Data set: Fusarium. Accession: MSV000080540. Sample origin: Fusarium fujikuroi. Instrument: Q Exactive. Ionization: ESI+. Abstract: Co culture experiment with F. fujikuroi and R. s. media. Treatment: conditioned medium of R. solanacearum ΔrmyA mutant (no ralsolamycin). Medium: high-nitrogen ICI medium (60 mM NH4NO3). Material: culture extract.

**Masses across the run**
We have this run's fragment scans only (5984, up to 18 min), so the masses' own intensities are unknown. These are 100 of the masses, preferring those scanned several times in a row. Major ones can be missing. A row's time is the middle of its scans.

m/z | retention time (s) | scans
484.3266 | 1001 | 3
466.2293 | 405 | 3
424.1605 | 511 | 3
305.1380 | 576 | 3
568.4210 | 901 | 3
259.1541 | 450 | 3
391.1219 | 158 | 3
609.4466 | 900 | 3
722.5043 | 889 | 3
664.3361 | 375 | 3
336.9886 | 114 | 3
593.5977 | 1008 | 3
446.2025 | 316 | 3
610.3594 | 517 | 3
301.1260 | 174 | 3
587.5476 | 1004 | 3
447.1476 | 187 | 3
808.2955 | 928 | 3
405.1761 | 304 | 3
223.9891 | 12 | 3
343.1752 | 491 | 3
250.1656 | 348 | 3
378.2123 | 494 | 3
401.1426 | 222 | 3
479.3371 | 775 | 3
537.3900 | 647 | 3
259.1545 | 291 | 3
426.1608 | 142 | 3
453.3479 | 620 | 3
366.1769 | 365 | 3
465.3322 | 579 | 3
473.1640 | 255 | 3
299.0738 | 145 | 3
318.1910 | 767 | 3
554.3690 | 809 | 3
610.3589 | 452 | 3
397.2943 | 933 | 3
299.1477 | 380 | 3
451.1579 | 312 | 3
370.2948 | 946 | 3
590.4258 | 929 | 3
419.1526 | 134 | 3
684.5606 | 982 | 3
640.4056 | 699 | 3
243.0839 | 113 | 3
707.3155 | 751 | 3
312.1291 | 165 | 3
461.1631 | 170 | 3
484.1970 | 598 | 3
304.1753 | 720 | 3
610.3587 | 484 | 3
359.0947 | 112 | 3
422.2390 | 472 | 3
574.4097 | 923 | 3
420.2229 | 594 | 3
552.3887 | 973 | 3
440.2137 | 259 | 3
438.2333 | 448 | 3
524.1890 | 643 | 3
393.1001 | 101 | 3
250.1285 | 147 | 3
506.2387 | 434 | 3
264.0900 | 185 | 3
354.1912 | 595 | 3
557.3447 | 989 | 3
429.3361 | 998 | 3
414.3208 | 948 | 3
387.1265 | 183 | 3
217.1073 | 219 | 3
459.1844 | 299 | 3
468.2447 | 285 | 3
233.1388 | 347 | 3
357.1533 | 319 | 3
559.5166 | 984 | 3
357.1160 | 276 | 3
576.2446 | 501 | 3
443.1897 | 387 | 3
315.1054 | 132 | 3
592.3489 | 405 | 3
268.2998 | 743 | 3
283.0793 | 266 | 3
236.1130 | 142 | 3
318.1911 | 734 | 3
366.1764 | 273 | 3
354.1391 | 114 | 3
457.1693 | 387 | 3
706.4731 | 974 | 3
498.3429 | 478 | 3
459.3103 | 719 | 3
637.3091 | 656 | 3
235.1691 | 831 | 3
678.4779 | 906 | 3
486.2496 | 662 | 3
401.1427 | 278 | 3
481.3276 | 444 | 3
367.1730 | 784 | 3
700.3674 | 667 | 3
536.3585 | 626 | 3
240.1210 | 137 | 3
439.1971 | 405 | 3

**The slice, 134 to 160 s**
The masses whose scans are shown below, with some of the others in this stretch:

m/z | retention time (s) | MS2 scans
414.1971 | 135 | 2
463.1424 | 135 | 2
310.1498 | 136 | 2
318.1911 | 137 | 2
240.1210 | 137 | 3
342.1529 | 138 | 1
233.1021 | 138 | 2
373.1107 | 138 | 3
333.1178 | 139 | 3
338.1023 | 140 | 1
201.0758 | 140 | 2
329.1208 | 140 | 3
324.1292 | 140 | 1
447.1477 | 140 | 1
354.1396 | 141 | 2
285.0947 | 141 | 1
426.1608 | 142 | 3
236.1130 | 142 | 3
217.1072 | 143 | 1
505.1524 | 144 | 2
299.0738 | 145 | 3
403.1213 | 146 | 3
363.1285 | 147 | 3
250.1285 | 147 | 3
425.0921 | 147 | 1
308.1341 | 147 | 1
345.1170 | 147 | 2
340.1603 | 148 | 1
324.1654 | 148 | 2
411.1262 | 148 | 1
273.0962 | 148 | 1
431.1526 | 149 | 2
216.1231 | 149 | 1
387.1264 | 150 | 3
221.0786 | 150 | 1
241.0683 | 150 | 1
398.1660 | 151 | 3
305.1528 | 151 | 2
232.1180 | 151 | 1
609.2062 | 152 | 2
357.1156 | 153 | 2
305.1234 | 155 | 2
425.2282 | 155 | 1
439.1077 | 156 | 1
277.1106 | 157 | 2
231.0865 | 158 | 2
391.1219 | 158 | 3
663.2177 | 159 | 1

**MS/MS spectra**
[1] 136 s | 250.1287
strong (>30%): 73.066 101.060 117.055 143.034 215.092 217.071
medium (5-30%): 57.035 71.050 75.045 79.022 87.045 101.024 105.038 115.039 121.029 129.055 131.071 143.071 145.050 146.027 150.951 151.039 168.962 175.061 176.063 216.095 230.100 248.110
Tentative composition C10H20NO6+. Estimated probability 0.84.
Fragment ions: 57.035 C3H5O+; 71.050 C4H7O+; 73.066 C4H9O+; 75.045 C3H7O2+; 87.045 C4H7O2+; 101.024 C4H5O3+; 101.060 C5H9O2+; 115.039 C5H7O3+; 117.055 C5H9O3+; 121.029 C7H5O2+; 129.055 C6H9O3+; 131.071 C6H11O3+; 145.050 C6H9O4+; 151.039 C8H7O3+; 175.061 C7H11O5+; 215.092 C10H15O5+

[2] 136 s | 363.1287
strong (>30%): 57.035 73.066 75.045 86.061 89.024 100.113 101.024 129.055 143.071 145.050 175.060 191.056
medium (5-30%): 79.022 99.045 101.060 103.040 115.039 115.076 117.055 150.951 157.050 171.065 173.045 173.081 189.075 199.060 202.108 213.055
By mass alone: 117.055 C5H9O3+, 115.039 C5H7O3+, 103.040 C4H7O3+, 101.060 C5H9O2+, 101.024 C4H5O3+, 100.113 C6H14N+, 89.024 C3H5O3+, 86.061 C4H8NO+, 75.045 C3H7O2+, 73.066 C4H9O+, 57.035 C3H5O+. Tentative formulas, best first: C16H19N4O6+, score 0.16.

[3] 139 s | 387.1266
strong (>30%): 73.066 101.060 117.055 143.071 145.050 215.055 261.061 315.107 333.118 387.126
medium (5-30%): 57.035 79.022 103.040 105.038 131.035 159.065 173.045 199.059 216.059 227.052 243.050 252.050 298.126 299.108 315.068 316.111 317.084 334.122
Ion C15H24NaO10+, likely [M+Na]+ of C15H24O10; structure open. This ion alone may not settle the call. Estimated probability 0.76.
Fragment ions: 57.035 C3H5O+; 73.066 C4H9O+; 101.060 C5H9O2+; 103.040 C4H7O3+; 117.055 C5H9O3+; 131.035 C5H7O4+; 145.050 C6H9O4+; 159.065 C7H11O4+; 173.045 C7H9O5+; 199.059 C7H12NaO5+; 215.055 C9H11O6+; 227.052 C8H12NaO6+; 315.068 C11H16NaO9+; 317.084 C11H18NaO9+; 387.126 C15H24NaO10+ (precursor)

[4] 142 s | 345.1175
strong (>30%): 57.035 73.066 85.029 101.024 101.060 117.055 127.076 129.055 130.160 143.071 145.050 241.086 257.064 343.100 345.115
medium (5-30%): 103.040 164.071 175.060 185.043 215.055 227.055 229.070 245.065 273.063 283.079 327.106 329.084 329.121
By mass alone: 130.160 C8H20N+, 117.055 C5H9O3+, 103.040 C4H7O3+, 101.060 C5H9O2+, 101.024 C4H5O3+, 85.029 C4H5O2+, 73.066 C4H9O+, 57.035 C3H5O+.

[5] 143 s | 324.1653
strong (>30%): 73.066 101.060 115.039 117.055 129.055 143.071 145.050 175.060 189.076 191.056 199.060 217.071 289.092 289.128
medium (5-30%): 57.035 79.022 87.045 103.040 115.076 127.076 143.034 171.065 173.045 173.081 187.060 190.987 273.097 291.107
Ion C13H26NO8+, likely [M+NH4]+ of C13H22O8; structure open. Estimated probability 0.90.
Fragment ions: 57.035 C3H5O+; 73.066 C4H9O+; 87.045 C4H7O2+; 101.060 C5H9O2+; 103.040 C4H7O3+; 115.039 C5H7O3+; 115.076 C6H11O2+; 117.055 C5H9O3+; 127.076 C7H11O2+; 129.055 C6H9O3+; 143.034 C6H7O4+; 145.050 C6H9O4+; 171.065 C8H11O4+; 173.045 C7H9O5+; 173.081 C8H13O4+; 175.060 C7H11O5+; 189.076 C8H13O5+; 191.056 C7H11O6+; 289.128 C13H21O7+

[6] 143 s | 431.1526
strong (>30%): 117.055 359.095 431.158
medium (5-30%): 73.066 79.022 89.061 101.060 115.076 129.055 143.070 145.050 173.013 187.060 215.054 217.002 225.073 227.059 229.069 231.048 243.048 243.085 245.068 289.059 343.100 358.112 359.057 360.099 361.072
By mass alone: 117.055 C5H9O3+, 101.060 C5H9O2+, 89.061 C4H9O2+, 73.066 C4H9O+.

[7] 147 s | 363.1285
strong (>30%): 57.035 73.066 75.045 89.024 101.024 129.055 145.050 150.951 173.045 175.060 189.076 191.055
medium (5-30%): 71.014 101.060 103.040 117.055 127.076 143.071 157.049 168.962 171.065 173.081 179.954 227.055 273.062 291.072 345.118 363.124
Tentative composition C15H23O10+. This ion alone may not settle the call. Estimated probability 0.65.
Fragment ions: 57.035 C3H5O+; 71.014 C3H3O2+; 73.066 C4H9O+; 75.045 C3H7O2+; 89.024 C3H5O3+; 101.024 C4H5O3+; 101.060 C5H9O2+; 103.040 C4H7O3+; 117.055 C5H9O3+; 127.076 C7H11O2+; 129.055 C6H9O3+; 145.050 C6H9O4+; 157.049 C7H9O4+; 171.065 C8H11O4+; 173.045 C7H9O5+; 173.081 C8H13O4+; 175.060 C7H11O5+; 189.076 C8H13O5+; 191.055 C7H11O6+; 227.055 C10H11O6+; 273.062 C11H13O8+; 291.072 C11H15O9+; 345.118 C15H21O9+

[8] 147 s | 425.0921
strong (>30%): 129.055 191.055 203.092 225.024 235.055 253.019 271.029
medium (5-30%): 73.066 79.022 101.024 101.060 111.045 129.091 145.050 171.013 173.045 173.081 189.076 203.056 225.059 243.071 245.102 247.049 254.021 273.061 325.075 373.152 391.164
By mass alone: 101.060 C5H9O2+, 101.024 C4H5O3+, 73.066 C4H9O+.

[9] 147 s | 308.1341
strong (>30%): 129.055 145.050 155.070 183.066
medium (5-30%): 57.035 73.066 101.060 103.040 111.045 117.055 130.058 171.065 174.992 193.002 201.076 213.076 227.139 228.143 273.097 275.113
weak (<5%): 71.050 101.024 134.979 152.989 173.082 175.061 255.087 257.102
Ion C12H22NO8+, likely [M+NH4]+ of C12H18O8; structure open. Estimated probability 0.76.
Fragment ions: 57.035 C3H5O+; 73.066 C4H9O+; 101.060 C5H9O2+; 103.040 C4H7O3+; 111.045 C6H7O2+; 117.055 C5H9O3+; 129.055 C6H9O3+; 145.050 C6H9O4+; 155.070 C8H11O3+; 171.065 C8H11O4+; 175.061 C7H11O5+; 183.066 C9H11O4+; 201.076 C9H13O5+; 213.076 C10H13O5+; 273.097 C12H17O7+

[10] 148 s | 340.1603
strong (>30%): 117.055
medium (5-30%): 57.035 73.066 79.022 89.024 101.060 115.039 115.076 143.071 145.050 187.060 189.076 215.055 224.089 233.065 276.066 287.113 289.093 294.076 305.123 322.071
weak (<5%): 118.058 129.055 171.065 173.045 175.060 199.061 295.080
Tentative composition C13H26NO9+. This ion alone may not settle the call. Estimated probability 0.72.
Fragment ions: 57.035 C3H5O+; 73.066 C4H9O+; 89.024 C3H5O3+; 101.060 C5H9O2+; 115.039 C5H7O3+; 115.076 C6H11O2+; 117.055 C5H9O3+; 129.055 C6H9O3+; 145.050 C6H9O4+; 187.060 C8H11O5+; 189.076 C8H13O5+; 287.113 C13H19O7+; 305.123 C13H21O8+

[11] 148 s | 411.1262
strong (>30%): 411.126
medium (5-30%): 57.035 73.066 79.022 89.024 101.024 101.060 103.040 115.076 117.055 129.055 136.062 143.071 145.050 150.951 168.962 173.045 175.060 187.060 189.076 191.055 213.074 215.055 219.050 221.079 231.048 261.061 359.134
By mass alone: 117.055 C5H9O3+, 103.040 C4H7O3+, 101.060 C5H9O2+, 101.024 C4H5O3+, 89.024 C3H5O3+, 73.066 C4H9O+, 57.035 C3H5O+.

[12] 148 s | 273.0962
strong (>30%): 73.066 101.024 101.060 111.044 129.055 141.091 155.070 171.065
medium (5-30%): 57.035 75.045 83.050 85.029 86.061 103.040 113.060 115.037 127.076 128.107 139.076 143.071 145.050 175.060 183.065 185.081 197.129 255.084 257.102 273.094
Comes out with scan 9, and together they fit one molecule, C12H18O8, as [M+NH4]+ there and [M+H-H2O]+ here. The ion is then C12H17O7+.
Fragment ions: 57.035 C3H5O+; 73.066 C4H9O+; 75.045 C3H7O2+; 83.050 C5H7O+; 85.029 C4H5O2+; 101.024 C4H5O3+; 101.060 C5H9O2+; 103.040 C4H7O3+; 111.044 C6H7O2+; 113.060 C6H9O2+; 127.076 C7H11O2+; 129.055 C6H9O3+; 139.076 C8H11O2+; 141.091 C8H13O2+; 145.050 C6H9O4+; 155.070 C8H11O3+; 171.065 C8H11O4+; 175.060 C7H11O5+; 183.065 C9H11O4+; 185.081 C9H13O4+

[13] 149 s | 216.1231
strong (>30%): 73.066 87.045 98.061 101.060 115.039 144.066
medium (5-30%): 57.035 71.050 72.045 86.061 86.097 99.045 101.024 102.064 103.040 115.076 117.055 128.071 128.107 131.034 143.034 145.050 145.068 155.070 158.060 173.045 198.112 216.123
Tentative composition C10H18NO4+. The call may need more than this one scan. Estimated probability 0.76.
Fragment ions: 57.035 C3H5O+; 71.050 C4H7O+; 72.045 C3H6NO+; 73.066 C4H9O+; 86.061 C4H8NO+; 86.097 C5H12N+; 87.045 C4H7O2+; 98.061 C5H8NO+; 99.045 C5H7O2+; 101.024 C4H5O3+; 101.060 C5H9O2+; 103.040 C4H7O3+; 115.039 C5H7O3+; 115.076 C6H11O2+; 117.055 C5H9O3+; 128.071 C6H10NO2+; 128.107 C7H14NO+; 131.034 C5H7O4+; 143.034 C6H7O4+; 144.066 C6H10NO3+; 145.050 C6H9O4+; 155.070 C8H11O3+; 198.112 C10H16NO3+; 216.123 C10H18NO4+ (precursor)

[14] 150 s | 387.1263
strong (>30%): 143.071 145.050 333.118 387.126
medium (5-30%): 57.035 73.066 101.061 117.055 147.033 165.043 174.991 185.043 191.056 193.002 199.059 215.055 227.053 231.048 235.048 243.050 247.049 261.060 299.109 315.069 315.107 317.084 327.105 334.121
By mass alone: 117.055 C5H9O3+, 101.061 C5H9O2+, 73.066 C4H9O+, 57.035 C3H5O+.

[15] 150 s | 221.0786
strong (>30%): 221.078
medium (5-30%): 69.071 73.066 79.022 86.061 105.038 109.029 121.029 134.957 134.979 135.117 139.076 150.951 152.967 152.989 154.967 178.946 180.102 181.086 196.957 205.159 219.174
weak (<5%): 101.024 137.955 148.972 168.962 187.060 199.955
By mass alone: 101.024 C4H5O3+, 86.061 C4H8NO+, 73.066 C4H9O+, 69.071 C5H9+.

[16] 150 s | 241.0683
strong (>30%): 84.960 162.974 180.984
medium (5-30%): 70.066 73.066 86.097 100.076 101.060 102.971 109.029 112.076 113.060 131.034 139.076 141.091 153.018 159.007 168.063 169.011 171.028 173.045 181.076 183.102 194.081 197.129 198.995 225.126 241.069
By mass alone: 101.060 C5H9O2+, 73.066 C4H9O+.

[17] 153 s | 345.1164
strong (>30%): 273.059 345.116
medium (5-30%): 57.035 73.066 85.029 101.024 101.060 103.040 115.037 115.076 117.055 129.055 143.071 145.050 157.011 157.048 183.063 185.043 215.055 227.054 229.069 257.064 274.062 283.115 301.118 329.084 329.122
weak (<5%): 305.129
Mass differences fit C6H10O5 to 183.063. By mass alone: 117.055 C5H9O3+, 103.040 C4H7O3+, 101.060 C5H9O2+, 101.024 C4H5O3+, 85.029 C4H5O2+, 73.066 C4H9O+, 57.035 C3H5O+.

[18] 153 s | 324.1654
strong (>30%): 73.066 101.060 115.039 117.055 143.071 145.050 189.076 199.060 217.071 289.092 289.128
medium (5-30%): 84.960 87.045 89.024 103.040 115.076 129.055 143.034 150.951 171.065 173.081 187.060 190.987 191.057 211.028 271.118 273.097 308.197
Ion formula C13H26NO8+; adduct and structure open. Estimated probability 0.91.
Fragment ions: 73.066 C4H9O+; 87.045 C4H7O2+; 89.024 C3H5O3+; 101.060 C5H9O2+; 103.040 C4H7O3+; 115.039 C5H7O3+; 115.076 C6H11O2+; 117.055 C5H9O3+; 129.055 C6H9O3+; 143.034 C6H7O4+; 145.050 C6H9O4+; 171.065 C8H11O4+; 173.081 C8H13O4+; 189.076 C8H13O5+; 191.057 C10H9NO3+•; 271.118 C13H19O6+; 289.128 C13H21O7+

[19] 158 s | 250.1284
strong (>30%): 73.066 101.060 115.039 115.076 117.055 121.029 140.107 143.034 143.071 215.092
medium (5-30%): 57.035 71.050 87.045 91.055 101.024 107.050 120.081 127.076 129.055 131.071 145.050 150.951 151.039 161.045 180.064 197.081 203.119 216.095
Tentative composition C10H20NO6+. Estimated probability 0.79.
Fragment ions: 57.035 C3H5O+; 71.050 C4H7O+; 73.066 C4H9O+; 87.045 C4H7O2+; 91.055 C7H7+; 101.024 C4H5O3+; 101.060 C5H9O2+; 107.050 C7H7O+; 115.039 C5H7O3+; 115.076 C6H11O2+; 117.055 C5H9O3+; 121.029 C7H5O2+; 127.076 C7H11O2+; 129.055 C6H9O3+; 131.071 C6H11O3+; 145.050 C6H9O4+; 151.039 C8H7O3+; 161.045 C6H9O5+; 197.081 C10H13O4+; 215.092 C10H15O5+

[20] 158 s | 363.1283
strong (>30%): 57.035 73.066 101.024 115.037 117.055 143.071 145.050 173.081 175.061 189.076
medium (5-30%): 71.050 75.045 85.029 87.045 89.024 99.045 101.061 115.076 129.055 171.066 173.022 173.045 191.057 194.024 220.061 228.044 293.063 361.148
Tentative composition C15H23O10+. This ion alone may not settle the call. Estimated probability 0.61.
Fragment ions: 57.035 C3H5O+; 71.050 C4H7O+; 73.066 C4H9O+; 75.045 C3H7O2+; 85.029 C4H5O2+; 87.045 C4H7O2+; 89.024 C3H5O3+; 99.045 C5H7O2+; 101.024 C4H5O3+; 101.061 C5H9O2+; 115.076 C6H11O2+; 117.055 C5H9O3+; 129.055 C6H9O3+; 145.050 C6H9O4+; 171.066 C8H11O4+; 173.045 C7H9O5+; 173.081 C8H13O4+; 175.061 C7H11O5+; 189.076 C8H13O5+; 191.057 C7H11O6+

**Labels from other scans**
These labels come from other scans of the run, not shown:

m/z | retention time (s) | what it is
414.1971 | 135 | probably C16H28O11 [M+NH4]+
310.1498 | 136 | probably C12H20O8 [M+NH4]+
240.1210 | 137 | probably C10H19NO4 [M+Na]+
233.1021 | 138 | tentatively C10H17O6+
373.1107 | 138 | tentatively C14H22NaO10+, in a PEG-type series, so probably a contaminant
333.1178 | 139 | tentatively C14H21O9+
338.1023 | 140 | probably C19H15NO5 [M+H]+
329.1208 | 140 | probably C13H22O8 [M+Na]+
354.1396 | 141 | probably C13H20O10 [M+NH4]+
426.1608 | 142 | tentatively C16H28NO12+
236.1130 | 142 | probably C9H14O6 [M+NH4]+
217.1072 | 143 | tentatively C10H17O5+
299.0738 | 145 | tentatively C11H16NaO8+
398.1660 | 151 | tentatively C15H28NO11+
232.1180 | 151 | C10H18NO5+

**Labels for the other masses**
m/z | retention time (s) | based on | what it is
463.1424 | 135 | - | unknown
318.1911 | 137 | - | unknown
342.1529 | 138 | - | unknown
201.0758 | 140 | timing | probably [M+H-H2O]+ of the molecule that gives 236.1130 (C9H14O6)
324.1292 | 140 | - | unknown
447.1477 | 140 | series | probably a PEG-type polymer or detergent, one of a series 44.026 Da apart in neutral mass
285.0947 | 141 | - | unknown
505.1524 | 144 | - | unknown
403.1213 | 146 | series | probably a PEG-type polymer or detergent, one of a series 44.026 Da apart in neutral mass
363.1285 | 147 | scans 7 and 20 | tentatively C15H23O10+
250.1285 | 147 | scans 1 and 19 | tentatively C10H20NO6+
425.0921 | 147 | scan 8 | unknown
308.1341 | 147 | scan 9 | probably C12H18O8 [M+NH4]+
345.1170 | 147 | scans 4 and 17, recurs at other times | unknown (perhaps background, or a peak's tail)
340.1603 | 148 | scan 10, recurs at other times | tentatively C13H26NO9+ (perhaps background, or a peak's tail)
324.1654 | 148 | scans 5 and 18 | probably C13H22O8 [M+NH4]+
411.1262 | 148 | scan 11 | unknown
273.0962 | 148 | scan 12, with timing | probably [M+H-H2O]+ of the molecule that gives 308.1341 (C12H18O8)
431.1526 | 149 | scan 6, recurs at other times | unknown (perhaps background, or a peak's tail)
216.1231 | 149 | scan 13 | tentatively C10H18NO4+
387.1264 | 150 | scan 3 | probably C15H24O10 [M+Na]+
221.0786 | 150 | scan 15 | unknown
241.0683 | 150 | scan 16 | unknown
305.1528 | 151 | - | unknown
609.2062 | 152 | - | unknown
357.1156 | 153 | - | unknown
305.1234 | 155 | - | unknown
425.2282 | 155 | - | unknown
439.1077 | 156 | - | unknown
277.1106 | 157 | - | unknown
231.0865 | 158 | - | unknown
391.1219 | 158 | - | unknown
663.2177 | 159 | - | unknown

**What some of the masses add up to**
- At 142 s, 2 masses probably come from one molecule, C9H14O6: 236.1130 [M+NH4]+ and 201.0758 [M+H-H2O]+.
- At 147 s, 2 masses probably come from one molecule, C12H18O8: 308.1341 [M+NH4]+ and 273.0962 [M+H-H2O]+.